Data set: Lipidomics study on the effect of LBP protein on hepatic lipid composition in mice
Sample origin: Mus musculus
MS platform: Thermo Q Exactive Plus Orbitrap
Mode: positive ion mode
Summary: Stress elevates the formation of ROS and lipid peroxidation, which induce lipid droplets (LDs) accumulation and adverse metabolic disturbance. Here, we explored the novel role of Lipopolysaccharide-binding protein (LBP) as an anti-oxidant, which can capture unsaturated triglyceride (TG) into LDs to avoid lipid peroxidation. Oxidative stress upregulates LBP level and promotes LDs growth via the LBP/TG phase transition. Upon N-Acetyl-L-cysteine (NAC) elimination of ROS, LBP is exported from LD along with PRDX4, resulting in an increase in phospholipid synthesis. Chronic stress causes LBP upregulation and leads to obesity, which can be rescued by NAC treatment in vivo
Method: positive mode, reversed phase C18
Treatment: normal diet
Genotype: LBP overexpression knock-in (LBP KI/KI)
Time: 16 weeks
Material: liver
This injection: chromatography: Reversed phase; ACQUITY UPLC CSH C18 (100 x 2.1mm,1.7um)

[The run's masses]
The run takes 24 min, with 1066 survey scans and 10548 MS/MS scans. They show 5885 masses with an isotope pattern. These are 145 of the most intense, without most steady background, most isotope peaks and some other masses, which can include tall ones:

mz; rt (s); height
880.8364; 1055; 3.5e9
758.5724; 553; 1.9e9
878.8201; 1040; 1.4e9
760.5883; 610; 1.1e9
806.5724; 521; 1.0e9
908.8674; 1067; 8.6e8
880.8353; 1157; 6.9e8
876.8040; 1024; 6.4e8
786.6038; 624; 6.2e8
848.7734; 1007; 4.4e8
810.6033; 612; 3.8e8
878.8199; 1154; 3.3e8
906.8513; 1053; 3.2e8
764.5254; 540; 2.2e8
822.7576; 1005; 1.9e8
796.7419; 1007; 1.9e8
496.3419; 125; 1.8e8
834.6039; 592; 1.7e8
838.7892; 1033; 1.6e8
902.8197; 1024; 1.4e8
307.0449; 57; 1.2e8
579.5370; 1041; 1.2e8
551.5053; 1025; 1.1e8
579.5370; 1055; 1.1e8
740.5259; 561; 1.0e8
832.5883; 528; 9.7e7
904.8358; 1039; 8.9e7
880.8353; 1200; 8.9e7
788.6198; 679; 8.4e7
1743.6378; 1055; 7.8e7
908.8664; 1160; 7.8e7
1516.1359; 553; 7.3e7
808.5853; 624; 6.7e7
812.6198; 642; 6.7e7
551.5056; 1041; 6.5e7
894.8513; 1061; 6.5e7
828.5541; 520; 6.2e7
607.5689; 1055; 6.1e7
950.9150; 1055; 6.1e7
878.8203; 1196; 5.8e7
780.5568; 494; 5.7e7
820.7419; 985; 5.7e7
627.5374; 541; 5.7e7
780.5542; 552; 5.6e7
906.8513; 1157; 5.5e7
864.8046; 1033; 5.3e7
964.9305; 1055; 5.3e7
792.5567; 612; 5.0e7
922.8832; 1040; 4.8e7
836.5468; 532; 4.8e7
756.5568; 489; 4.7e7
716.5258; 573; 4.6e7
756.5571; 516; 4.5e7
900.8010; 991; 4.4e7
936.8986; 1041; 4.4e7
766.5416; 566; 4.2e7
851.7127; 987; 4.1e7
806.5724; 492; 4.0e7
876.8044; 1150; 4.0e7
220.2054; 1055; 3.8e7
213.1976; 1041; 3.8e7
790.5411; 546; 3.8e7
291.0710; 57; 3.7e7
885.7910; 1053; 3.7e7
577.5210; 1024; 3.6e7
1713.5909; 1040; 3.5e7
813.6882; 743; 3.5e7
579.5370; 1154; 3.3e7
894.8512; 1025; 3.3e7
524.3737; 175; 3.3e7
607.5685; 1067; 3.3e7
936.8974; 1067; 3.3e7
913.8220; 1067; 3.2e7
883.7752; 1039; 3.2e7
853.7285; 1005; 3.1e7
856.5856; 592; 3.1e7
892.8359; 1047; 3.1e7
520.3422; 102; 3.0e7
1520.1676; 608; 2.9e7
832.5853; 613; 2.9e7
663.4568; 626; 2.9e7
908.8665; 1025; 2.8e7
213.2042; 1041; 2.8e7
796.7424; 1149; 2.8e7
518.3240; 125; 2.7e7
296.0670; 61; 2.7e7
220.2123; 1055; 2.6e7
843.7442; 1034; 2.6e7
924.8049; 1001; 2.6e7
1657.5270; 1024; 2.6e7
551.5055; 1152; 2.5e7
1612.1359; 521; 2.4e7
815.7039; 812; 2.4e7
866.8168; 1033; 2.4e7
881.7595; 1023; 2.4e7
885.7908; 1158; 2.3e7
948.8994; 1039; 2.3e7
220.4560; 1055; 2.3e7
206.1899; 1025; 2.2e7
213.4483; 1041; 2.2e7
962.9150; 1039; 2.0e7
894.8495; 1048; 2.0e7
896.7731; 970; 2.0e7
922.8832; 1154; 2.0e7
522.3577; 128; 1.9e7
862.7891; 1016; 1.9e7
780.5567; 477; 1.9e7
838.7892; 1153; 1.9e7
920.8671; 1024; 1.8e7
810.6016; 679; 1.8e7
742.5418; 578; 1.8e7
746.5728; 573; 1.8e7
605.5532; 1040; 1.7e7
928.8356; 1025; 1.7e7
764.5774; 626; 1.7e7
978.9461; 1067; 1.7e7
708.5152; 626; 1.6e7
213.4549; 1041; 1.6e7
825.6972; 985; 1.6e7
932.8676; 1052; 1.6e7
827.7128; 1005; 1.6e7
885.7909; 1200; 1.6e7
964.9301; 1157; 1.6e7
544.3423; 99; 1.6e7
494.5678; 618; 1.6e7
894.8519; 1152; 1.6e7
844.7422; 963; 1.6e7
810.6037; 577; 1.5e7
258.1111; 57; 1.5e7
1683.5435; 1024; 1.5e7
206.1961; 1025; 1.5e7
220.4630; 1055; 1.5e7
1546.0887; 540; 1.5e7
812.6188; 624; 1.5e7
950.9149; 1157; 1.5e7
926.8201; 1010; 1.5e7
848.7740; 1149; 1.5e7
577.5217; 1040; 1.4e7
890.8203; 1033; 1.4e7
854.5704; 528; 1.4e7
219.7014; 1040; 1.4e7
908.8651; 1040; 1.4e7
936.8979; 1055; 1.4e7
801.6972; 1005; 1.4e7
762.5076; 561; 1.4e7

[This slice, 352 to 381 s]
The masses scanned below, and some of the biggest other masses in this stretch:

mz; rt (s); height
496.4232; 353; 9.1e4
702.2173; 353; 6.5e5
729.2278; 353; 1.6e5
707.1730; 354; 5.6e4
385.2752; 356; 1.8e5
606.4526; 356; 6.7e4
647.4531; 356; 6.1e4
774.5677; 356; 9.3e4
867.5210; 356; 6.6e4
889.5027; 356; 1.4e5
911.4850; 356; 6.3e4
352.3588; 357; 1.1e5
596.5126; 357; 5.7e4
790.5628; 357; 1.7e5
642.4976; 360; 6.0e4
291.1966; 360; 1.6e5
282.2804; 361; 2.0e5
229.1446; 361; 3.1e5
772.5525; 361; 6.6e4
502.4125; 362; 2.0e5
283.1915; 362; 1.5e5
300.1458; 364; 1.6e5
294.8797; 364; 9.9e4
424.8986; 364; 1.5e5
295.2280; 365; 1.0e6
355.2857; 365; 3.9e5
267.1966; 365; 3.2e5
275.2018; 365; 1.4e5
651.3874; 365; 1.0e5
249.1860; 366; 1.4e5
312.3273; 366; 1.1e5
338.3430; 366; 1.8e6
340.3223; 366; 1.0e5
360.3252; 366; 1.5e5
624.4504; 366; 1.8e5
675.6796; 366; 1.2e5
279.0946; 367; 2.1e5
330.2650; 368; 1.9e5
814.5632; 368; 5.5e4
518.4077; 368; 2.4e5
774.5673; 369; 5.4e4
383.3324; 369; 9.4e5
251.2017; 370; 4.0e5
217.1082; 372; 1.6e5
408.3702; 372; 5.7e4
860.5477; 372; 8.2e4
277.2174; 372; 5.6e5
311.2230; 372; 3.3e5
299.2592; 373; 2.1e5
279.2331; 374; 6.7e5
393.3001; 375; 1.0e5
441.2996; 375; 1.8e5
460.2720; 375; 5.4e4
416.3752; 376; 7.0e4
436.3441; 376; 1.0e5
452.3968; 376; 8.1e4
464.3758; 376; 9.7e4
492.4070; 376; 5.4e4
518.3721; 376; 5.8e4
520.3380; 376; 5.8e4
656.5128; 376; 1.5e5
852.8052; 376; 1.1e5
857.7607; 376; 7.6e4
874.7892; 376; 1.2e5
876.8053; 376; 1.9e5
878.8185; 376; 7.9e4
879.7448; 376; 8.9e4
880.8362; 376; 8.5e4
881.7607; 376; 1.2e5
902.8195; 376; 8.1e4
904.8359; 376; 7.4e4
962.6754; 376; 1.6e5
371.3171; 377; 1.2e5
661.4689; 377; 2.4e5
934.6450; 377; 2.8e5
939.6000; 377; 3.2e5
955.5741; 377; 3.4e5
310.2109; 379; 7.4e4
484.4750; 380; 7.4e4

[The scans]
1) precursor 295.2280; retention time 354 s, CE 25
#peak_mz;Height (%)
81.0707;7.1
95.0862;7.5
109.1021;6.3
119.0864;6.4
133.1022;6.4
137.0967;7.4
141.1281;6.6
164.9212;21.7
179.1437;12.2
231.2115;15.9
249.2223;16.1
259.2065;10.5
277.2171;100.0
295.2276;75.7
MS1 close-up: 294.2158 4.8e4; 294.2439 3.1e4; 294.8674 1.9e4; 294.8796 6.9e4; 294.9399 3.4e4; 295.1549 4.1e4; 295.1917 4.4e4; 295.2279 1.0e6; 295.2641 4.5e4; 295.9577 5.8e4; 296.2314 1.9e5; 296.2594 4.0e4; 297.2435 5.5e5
Mass differences fit CH2O2 to 249.2223, CH2O2 + H2O to 231.2115. Fragment formulas: 179.1437 C12H19O+, 137.0967 C9H13O+, 95.0862 C7H11+, 81.0707 C6H9+. Likely formula C18H30O3 ([M+H]+, ion C18H31O3+).

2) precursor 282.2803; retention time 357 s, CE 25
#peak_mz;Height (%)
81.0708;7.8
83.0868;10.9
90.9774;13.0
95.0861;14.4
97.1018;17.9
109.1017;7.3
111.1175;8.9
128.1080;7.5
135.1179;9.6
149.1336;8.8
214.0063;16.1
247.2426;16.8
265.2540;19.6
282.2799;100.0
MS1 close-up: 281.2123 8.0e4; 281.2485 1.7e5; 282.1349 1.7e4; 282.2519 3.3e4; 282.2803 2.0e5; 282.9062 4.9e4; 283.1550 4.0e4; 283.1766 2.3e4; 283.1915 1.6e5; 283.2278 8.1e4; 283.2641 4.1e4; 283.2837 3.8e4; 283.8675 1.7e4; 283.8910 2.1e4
Mass differences fit NH3 to 265.2540. Fragment formulas: 265.2540 C18H33O+, 97.1018 C7H13+, 95.0861 C7H11+. Ion formula C18H36NO+; adduct and structure open.

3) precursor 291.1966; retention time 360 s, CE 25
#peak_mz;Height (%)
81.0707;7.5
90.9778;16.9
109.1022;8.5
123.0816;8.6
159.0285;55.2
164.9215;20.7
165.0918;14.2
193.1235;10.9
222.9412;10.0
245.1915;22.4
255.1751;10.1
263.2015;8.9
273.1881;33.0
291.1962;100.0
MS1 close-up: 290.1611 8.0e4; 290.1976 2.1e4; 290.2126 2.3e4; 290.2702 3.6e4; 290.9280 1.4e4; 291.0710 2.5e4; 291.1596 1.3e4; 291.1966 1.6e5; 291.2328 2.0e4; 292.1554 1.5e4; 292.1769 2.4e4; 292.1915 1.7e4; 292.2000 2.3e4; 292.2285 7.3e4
Mass differences fit H2O to 273.1881, CO to 263.2015, CH2O2 to 245.1915. Ion formula C18H27O3+; adduct and structure open. Another ion of the same compound would help confirm this.

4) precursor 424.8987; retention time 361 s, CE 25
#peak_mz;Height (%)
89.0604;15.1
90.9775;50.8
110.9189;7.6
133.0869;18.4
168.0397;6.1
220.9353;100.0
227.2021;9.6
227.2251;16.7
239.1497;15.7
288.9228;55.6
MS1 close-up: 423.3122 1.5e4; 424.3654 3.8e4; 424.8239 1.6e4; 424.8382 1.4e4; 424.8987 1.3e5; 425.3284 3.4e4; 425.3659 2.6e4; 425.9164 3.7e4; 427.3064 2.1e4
Low-mass fragments fit 133.0869 C6H13O3+, 89.0604 C4H9O2+. No confident formula. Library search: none.

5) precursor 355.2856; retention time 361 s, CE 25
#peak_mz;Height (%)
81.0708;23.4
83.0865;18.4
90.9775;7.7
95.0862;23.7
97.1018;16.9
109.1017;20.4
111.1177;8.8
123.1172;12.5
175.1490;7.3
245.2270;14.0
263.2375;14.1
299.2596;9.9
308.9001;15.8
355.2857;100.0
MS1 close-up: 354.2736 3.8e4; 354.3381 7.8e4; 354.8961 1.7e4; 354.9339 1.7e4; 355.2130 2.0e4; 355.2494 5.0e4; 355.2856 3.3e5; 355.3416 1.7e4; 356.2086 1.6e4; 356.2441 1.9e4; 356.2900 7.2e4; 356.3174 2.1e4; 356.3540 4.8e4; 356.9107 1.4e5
Ion formula C21H39O4+; adduct and structure open.

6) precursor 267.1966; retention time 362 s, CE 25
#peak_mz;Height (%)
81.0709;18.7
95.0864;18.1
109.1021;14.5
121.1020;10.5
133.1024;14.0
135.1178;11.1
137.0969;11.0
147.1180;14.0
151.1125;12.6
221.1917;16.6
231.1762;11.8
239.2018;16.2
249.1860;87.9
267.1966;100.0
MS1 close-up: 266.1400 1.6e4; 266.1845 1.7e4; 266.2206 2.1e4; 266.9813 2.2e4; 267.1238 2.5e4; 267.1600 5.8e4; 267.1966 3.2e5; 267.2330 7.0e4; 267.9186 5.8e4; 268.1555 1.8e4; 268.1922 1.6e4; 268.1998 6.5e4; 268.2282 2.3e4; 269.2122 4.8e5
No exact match. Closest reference: FA 18:2;O ([M+H]+ 297.2424), shifted by -30.0470 (-C2H6). That gives C16H26O3 ([M+H]+). The formula is firmer than the structure.

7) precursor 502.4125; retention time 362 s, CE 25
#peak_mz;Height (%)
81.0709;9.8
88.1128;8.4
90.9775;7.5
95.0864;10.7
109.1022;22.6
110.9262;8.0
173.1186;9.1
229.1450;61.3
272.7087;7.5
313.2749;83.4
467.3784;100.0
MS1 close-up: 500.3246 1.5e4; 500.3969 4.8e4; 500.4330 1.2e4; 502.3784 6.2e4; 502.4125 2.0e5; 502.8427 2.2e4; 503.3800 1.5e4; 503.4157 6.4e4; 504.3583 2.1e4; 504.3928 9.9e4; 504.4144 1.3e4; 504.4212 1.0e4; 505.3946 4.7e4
Ion formula probably C28H56NO6+.

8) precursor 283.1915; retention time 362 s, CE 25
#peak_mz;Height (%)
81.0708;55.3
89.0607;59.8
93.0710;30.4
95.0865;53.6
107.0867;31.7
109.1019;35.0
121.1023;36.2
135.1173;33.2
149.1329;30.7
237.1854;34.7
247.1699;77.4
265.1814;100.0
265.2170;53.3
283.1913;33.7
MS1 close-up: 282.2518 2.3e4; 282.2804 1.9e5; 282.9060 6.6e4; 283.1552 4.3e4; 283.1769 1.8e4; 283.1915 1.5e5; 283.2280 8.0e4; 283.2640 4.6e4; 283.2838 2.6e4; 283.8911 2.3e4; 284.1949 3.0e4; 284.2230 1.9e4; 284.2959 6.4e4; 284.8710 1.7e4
Ion formula C16H27O4+; adduct and structure open.

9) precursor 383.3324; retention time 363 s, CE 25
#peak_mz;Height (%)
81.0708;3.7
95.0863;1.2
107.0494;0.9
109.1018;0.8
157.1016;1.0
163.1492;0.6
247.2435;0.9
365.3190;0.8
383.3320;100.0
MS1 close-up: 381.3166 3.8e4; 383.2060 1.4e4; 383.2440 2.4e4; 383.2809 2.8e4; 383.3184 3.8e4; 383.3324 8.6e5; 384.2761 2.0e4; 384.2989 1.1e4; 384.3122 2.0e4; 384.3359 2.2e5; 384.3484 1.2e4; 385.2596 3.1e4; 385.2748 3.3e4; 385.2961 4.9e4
Ion formula C27H43O+; adduct and structure open.

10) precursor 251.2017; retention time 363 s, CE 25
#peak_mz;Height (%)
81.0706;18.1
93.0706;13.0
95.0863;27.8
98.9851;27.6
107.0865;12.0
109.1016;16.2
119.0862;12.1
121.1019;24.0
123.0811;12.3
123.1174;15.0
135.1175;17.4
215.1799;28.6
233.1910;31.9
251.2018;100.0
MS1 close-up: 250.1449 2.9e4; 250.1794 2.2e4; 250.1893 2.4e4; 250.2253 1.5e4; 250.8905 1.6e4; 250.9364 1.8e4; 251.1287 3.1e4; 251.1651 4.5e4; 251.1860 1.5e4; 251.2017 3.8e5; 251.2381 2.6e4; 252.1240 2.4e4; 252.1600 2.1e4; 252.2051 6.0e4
Ion formula C16H27O2+; adduct and structure open.

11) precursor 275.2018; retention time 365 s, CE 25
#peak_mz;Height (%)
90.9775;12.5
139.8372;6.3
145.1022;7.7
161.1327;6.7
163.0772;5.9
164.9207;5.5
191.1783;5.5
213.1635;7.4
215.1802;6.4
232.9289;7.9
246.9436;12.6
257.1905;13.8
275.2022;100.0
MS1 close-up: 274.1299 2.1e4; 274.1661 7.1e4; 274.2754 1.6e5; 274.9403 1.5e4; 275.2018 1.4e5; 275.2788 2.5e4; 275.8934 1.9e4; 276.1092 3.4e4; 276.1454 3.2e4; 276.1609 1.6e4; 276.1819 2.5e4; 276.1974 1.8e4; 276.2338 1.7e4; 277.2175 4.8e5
Mass differences fit C2H4O2 to 215.1802. Assigned product ions: 215.1802 C16H23+, 163.0772 C10H11O2+, 145.1022 C11H13+. Likely formula C18H26O2 ([M+H]+, ion C18H27O2+).

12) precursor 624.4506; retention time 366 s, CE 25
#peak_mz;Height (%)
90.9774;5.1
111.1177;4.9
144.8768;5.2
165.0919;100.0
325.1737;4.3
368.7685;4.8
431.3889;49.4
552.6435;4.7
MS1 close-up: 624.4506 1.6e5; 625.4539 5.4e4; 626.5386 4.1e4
No confident formula. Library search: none.

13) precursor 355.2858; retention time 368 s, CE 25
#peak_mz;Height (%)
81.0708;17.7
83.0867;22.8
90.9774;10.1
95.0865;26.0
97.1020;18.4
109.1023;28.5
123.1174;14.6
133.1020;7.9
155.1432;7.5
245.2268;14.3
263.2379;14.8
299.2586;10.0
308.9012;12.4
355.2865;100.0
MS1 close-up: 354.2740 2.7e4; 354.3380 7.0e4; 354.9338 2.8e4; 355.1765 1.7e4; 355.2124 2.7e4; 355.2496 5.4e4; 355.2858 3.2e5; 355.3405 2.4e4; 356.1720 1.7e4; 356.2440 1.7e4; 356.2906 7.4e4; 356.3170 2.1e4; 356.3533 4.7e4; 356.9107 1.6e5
Ion formula C21H39O4+; adduct and structure open.

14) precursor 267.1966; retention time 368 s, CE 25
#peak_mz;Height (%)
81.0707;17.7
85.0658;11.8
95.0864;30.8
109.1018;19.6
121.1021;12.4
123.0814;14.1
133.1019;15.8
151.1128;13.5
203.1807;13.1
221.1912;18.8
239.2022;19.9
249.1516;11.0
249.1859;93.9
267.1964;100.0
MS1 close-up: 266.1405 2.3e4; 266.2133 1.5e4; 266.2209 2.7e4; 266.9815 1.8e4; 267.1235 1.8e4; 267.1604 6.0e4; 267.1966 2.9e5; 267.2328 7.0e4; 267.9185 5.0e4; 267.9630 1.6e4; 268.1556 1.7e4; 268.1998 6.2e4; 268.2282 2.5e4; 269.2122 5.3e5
Assigned product ions: 221.1912 C15H25O+, 109.1018 C8H13+, 95.0864 C7H11+. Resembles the [M+H]+ spectrum of FA 18:2;O (m/z 297.2424); the precursor differs by -C2H6. Ion C16H27O3+, neutral C16H26O3. Treat the relationship as a lead only.

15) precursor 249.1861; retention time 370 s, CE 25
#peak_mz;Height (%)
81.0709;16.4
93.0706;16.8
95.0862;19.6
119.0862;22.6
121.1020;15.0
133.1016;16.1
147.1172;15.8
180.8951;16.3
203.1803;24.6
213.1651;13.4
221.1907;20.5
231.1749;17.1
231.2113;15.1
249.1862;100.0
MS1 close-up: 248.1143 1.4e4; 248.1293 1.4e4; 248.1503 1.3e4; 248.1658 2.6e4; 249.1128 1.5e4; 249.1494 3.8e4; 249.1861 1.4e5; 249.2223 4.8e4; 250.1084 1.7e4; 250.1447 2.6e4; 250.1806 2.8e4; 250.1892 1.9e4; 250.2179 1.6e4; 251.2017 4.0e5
Ion formula C16H25O2+; adduct and structure open.

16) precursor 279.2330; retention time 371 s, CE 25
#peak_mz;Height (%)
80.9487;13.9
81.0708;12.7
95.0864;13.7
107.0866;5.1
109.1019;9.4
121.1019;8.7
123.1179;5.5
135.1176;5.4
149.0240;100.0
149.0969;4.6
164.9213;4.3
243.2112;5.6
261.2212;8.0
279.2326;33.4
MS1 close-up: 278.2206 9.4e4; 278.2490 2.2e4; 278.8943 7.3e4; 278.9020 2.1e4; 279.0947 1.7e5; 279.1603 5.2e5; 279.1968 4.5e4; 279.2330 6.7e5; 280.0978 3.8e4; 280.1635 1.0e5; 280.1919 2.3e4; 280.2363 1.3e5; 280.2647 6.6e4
Ion formula C18H31O2+; adduct and structure open. The spectrum may be mixed.

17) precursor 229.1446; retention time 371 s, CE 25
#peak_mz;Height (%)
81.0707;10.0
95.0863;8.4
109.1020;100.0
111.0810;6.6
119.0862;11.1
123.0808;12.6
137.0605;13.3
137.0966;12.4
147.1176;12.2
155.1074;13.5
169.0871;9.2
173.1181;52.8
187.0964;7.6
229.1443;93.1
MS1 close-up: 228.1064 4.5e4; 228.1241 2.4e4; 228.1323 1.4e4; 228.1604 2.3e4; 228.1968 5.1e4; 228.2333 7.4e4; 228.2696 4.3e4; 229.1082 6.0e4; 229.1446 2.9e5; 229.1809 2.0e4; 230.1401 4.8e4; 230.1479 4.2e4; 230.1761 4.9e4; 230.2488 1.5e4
Likely formula C12H20O4 ([M+H]+, ion C12H21O4+).

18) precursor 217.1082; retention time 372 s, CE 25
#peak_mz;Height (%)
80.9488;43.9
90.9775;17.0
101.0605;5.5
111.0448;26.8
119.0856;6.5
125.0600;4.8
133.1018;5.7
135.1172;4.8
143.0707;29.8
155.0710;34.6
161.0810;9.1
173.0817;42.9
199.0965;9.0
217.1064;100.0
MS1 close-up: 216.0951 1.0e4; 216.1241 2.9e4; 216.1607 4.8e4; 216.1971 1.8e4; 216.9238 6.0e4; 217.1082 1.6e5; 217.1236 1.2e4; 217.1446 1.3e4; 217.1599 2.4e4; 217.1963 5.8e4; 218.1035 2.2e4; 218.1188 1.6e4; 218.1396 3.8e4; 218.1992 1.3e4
Low-mass fragments fit 111.0448 C6H7O2+, 101.0605 C5H9O2+. No confident formula. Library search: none. The spectrum may be mixed.

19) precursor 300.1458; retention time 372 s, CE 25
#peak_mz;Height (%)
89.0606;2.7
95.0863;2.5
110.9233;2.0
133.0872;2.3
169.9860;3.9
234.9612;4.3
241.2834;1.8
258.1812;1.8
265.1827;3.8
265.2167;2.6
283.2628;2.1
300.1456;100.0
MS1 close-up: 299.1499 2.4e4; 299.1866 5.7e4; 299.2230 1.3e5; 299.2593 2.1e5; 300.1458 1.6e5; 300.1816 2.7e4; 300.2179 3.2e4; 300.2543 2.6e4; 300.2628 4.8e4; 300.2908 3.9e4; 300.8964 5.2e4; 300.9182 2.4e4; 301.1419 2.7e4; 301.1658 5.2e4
Ion formula probably C14H22NO6+. This spectrum alone may not be enough to confirm it. The spectrum may be mixed.

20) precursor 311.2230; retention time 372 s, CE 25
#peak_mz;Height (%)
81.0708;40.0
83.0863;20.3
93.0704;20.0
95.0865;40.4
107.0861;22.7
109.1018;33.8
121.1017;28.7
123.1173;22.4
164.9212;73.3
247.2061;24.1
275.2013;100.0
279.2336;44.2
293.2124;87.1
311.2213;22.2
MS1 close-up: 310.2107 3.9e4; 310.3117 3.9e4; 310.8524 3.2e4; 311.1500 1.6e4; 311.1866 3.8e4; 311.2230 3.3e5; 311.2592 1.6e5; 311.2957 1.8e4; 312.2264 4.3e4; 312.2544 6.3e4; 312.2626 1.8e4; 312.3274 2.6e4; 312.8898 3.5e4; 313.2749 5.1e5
Mass differences fit H2O to 293.2124. Ion formula C18H31O4+; adduct and structure open.

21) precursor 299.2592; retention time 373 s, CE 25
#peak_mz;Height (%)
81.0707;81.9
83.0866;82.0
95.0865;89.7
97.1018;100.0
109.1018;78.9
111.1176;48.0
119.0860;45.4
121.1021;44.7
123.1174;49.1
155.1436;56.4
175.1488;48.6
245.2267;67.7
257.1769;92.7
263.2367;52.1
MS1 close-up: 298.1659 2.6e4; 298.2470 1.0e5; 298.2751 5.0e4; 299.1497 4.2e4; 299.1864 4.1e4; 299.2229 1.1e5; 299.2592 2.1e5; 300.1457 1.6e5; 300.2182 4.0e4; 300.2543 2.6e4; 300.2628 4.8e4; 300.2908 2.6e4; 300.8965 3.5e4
Likely formula C18H34O3 ([M+H]+, ion C18H35O3+). The spectrum may be mixed.
Possible structures for C18H34O3 [M+H]+ (probability):
- 0.11 FA 18:1+1O, CCCCCCCCC1OC1CCCCCCCC(=O)O
- 0.05 10-Oxooctadecanoic acid, CCCCCCCCC(=O)CCCCCCCCC(=O)O
- 0.04 12-Oxooctadecanoic acid, CCCCCCC(=O)CCCCCCCCCCC(=O)O
- 0.80 other

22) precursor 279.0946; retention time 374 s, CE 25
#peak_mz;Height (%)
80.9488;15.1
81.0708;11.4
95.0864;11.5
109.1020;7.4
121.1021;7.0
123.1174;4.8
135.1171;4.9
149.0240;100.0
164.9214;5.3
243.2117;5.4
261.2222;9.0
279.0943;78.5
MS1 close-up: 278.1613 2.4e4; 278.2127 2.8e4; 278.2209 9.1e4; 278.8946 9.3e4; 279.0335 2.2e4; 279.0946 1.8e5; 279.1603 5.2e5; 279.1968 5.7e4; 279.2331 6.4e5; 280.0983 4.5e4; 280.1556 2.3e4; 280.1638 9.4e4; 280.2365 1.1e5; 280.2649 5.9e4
Ion formula probably C18H16OP+. This scan alone may not settle the call. The spectrum may be mixed.

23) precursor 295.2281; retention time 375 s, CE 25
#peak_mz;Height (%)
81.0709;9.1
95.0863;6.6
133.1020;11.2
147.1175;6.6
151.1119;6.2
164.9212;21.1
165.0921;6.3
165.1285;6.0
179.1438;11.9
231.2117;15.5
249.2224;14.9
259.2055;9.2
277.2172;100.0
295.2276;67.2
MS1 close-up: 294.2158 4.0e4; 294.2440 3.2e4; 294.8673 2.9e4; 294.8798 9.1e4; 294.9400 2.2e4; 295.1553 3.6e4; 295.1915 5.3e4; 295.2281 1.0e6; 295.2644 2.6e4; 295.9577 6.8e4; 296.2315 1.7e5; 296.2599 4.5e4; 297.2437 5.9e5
Mass differences fit CH2O2 to 249.2224, CH2O2 + H2O to 231.2117. Fragments: 249.2224 C17H29O+, 231.2117 C17H27+, 179.1438 C12H19O+. Ion formula C18H31O3+; adduct and structure open.

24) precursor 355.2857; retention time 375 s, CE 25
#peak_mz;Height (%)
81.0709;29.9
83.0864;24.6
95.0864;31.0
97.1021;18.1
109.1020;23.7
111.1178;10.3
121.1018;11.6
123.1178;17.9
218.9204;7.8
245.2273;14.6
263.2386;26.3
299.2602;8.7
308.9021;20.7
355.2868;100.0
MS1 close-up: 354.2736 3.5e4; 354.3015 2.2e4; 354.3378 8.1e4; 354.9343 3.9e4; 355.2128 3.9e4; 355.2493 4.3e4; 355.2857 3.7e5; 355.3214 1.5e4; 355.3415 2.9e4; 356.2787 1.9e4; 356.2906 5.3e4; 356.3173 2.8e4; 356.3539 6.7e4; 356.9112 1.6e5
Ion formula C21H39O4+; adduct and structure open.

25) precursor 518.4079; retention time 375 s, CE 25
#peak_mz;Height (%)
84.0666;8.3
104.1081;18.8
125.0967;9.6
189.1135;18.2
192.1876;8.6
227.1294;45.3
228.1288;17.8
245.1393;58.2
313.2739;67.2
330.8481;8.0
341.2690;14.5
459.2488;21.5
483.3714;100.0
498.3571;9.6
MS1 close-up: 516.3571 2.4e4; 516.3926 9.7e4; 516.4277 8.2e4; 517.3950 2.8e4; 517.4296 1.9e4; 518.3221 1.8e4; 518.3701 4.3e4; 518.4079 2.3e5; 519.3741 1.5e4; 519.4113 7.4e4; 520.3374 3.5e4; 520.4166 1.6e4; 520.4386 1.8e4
Mass differences fit H2O + NH3 to 483.3714. Ion formula probably C28H56NO7+.

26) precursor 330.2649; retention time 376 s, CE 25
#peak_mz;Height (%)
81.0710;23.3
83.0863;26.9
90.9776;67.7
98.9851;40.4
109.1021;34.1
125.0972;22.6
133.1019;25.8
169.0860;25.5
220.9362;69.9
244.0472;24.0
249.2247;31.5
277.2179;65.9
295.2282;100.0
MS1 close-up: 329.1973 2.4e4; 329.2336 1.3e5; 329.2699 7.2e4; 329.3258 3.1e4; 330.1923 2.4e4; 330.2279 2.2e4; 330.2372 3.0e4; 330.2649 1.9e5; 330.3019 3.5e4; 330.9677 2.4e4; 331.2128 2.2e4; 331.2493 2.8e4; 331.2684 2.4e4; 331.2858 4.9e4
Mass differences fit H2O + NH3 to 295.2282. Peaks explained: 295.2282 C18H31O3+, 277.2179 C18H29O2+. Likely formula C18H32O4 ([M+NH4]+, ion C18H36NO4+).

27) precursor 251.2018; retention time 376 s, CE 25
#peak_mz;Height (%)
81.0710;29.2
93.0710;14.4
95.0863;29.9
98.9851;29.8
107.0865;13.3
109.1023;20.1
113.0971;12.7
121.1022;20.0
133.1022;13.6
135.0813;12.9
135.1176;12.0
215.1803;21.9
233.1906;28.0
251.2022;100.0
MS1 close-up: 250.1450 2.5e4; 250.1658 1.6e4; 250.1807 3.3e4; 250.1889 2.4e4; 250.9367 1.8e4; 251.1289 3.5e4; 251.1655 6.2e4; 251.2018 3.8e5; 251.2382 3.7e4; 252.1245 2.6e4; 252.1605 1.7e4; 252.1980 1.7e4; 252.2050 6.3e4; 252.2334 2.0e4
Ion formula C16H27O2+; adduct and structure open.

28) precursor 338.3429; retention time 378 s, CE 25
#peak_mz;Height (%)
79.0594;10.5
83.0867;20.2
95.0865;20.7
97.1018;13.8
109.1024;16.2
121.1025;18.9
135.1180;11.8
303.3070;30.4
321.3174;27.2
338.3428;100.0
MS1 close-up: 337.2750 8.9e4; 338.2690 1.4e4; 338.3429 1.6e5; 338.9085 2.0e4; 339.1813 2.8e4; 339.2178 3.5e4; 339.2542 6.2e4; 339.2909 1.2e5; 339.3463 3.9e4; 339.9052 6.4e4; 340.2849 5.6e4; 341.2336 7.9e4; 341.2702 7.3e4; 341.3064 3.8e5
Ion formula C22H44NO+; adduct and structure open.

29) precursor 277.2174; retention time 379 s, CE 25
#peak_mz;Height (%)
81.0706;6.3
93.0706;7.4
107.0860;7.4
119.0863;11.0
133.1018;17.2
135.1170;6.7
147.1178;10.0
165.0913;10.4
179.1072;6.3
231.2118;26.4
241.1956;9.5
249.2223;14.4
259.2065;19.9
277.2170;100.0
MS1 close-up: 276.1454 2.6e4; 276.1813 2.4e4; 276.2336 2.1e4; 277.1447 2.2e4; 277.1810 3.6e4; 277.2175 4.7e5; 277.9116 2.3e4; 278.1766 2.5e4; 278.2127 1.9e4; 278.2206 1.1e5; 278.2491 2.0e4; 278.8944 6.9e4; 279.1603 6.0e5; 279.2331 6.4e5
Ion formula C18H29O2+; adduct and structure open.

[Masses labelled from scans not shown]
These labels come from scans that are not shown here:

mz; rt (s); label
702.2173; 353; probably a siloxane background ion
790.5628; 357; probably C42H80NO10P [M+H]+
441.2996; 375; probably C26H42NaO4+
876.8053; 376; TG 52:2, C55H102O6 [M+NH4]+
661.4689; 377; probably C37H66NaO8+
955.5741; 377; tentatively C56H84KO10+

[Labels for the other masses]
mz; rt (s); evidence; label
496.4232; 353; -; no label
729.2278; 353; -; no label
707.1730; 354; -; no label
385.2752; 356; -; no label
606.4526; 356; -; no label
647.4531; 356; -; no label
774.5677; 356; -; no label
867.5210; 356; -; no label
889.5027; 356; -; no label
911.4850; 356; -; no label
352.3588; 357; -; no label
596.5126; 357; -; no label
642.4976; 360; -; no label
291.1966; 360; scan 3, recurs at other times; probably C18H27O3+ (perhaps background, or a peak's tail)
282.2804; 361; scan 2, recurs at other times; C18H36NO+ (perhaps background, or a peak's tail)
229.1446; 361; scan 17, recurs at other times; probably C12H20O4 [M+H]+ (perhaps background, or a peak's tail)
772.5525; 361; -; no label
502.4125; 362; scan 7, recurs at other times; tentatively C28H56NO6+ (perhaps background, or a peak's tail)
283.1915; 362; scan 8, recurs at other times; C16H27O4+ (perhaps background, or a peak's tail)
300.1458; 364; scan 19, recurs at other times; tentatively C14H22NO6+ (the spectrum may be mixed) (perhaps background, or a peak's tail)
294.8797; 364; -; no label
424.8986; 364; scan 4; no label
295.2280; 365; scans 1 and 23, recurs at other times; probably C18H30O3 [M+H]+ (perhaps background, or a peak's tail)
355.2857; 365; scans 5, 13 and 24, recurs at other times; C21H39O4+ (perhaps background, or a peak's tail)
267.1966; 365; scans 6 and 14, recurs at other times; probably C16H26O3 [M+H]+ (perhaps background, or a peak's tail)
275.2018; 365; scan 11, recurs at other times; probably C18H26O2 [M+H]+ (perhaps background, or a peak's tail)
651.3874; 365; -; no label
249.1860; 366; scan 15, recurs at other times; C16H25O2+ (perhaps background, or a peak's tail)
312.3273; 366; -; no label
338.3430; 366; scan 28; C22H44NO+, which with 360.3252 and 675.6796 fits [M+H]+ of C22H43NO
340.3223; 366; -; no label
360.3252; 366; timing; probably [M+Na]+ of the molecule that gives 338.3430 (C22H43NO)
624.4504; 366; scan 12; no label
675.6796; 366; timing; probably [2M+H]+ of the molecule that gives 338.3430 (C22H43NO)
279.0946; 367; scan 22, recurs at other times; tentatively C18H16OP+ (the spectrum may be mixed) (perhaps background, or a peak's tail)
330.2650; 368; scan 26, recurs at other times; probably C18H32O4 [M+NH4]+ (perhaps background, or a peak's tail)
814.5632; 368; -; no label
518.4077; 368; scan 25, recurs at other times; tentatively C28H56NO7+ (perhaps background, or a peak's tail)
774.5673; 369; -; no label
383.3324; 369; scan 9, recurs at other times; C27H43O+ (perhaps background, or a peak's tail)
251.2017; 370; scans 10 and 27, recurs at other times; C16H27O2+ (perhaps background, or a peak's tail)
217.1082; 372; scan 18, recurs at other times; no label (perhaps background, or a peak's tail)
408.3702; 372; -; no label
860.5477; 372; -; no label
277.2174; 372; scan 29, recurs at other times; C18H29O2+ (perhaps background, or a peak's tail)
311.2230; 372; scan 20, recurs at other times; C18H31O4+ (perhaps background, or a peak's tail)
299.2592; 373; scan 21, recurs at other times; probably C18H34O3 [M+H]+ (the spectrum may be mixed) (perhaps background, or a peak's tail)
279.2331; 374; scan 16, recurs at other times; probably C18H31O2+ (the spectrum may be mixed) (perhaps background, or a peak's tail)
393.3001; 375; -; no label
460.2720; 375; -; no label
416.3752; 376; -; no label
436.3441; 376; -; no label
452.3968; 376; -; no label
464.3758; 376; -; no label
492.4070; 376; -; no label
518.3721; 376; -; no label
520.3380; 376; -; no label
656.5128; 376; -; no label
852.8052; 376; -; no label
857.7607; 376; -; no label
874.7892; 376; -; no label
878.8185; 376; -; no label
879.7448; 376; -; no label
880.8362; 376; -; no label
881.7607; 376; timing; probably [M+Na]+ of the molecule that gives 876.8053 (TG 52:2)
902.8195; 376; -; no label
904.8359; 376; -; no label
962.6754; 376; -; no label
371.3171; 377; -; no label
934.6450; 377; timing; probably [M+NH4]+ of the molecule that gives 955.5741 (tentatively C56H84O10)
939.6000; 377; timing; probably [M+Na]+ of the molecule that gives 955.5741 (tentatively C56H84O10)
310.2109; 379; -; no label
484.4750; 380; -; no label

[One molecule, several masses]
- At 366 s, 3 masses probably come from one molecule, C22H43NO: 338.3430 [M+H]+, 360.3252 [M+Na]+ and 675.6796 [2M+H]+.
- At 376 s, 2 masses probably come from one molecule, TG 52:2 (C55H102O6): 876.8053 [M+NH4]+ and 881.7607 [M+Na]+.
- At 377 s, 3 masses probably come from one molecule, C56H84O10: 955.5741 [M+K]+, 939.6000 [M+Na]+ and 934.6450 [M+NH4]+.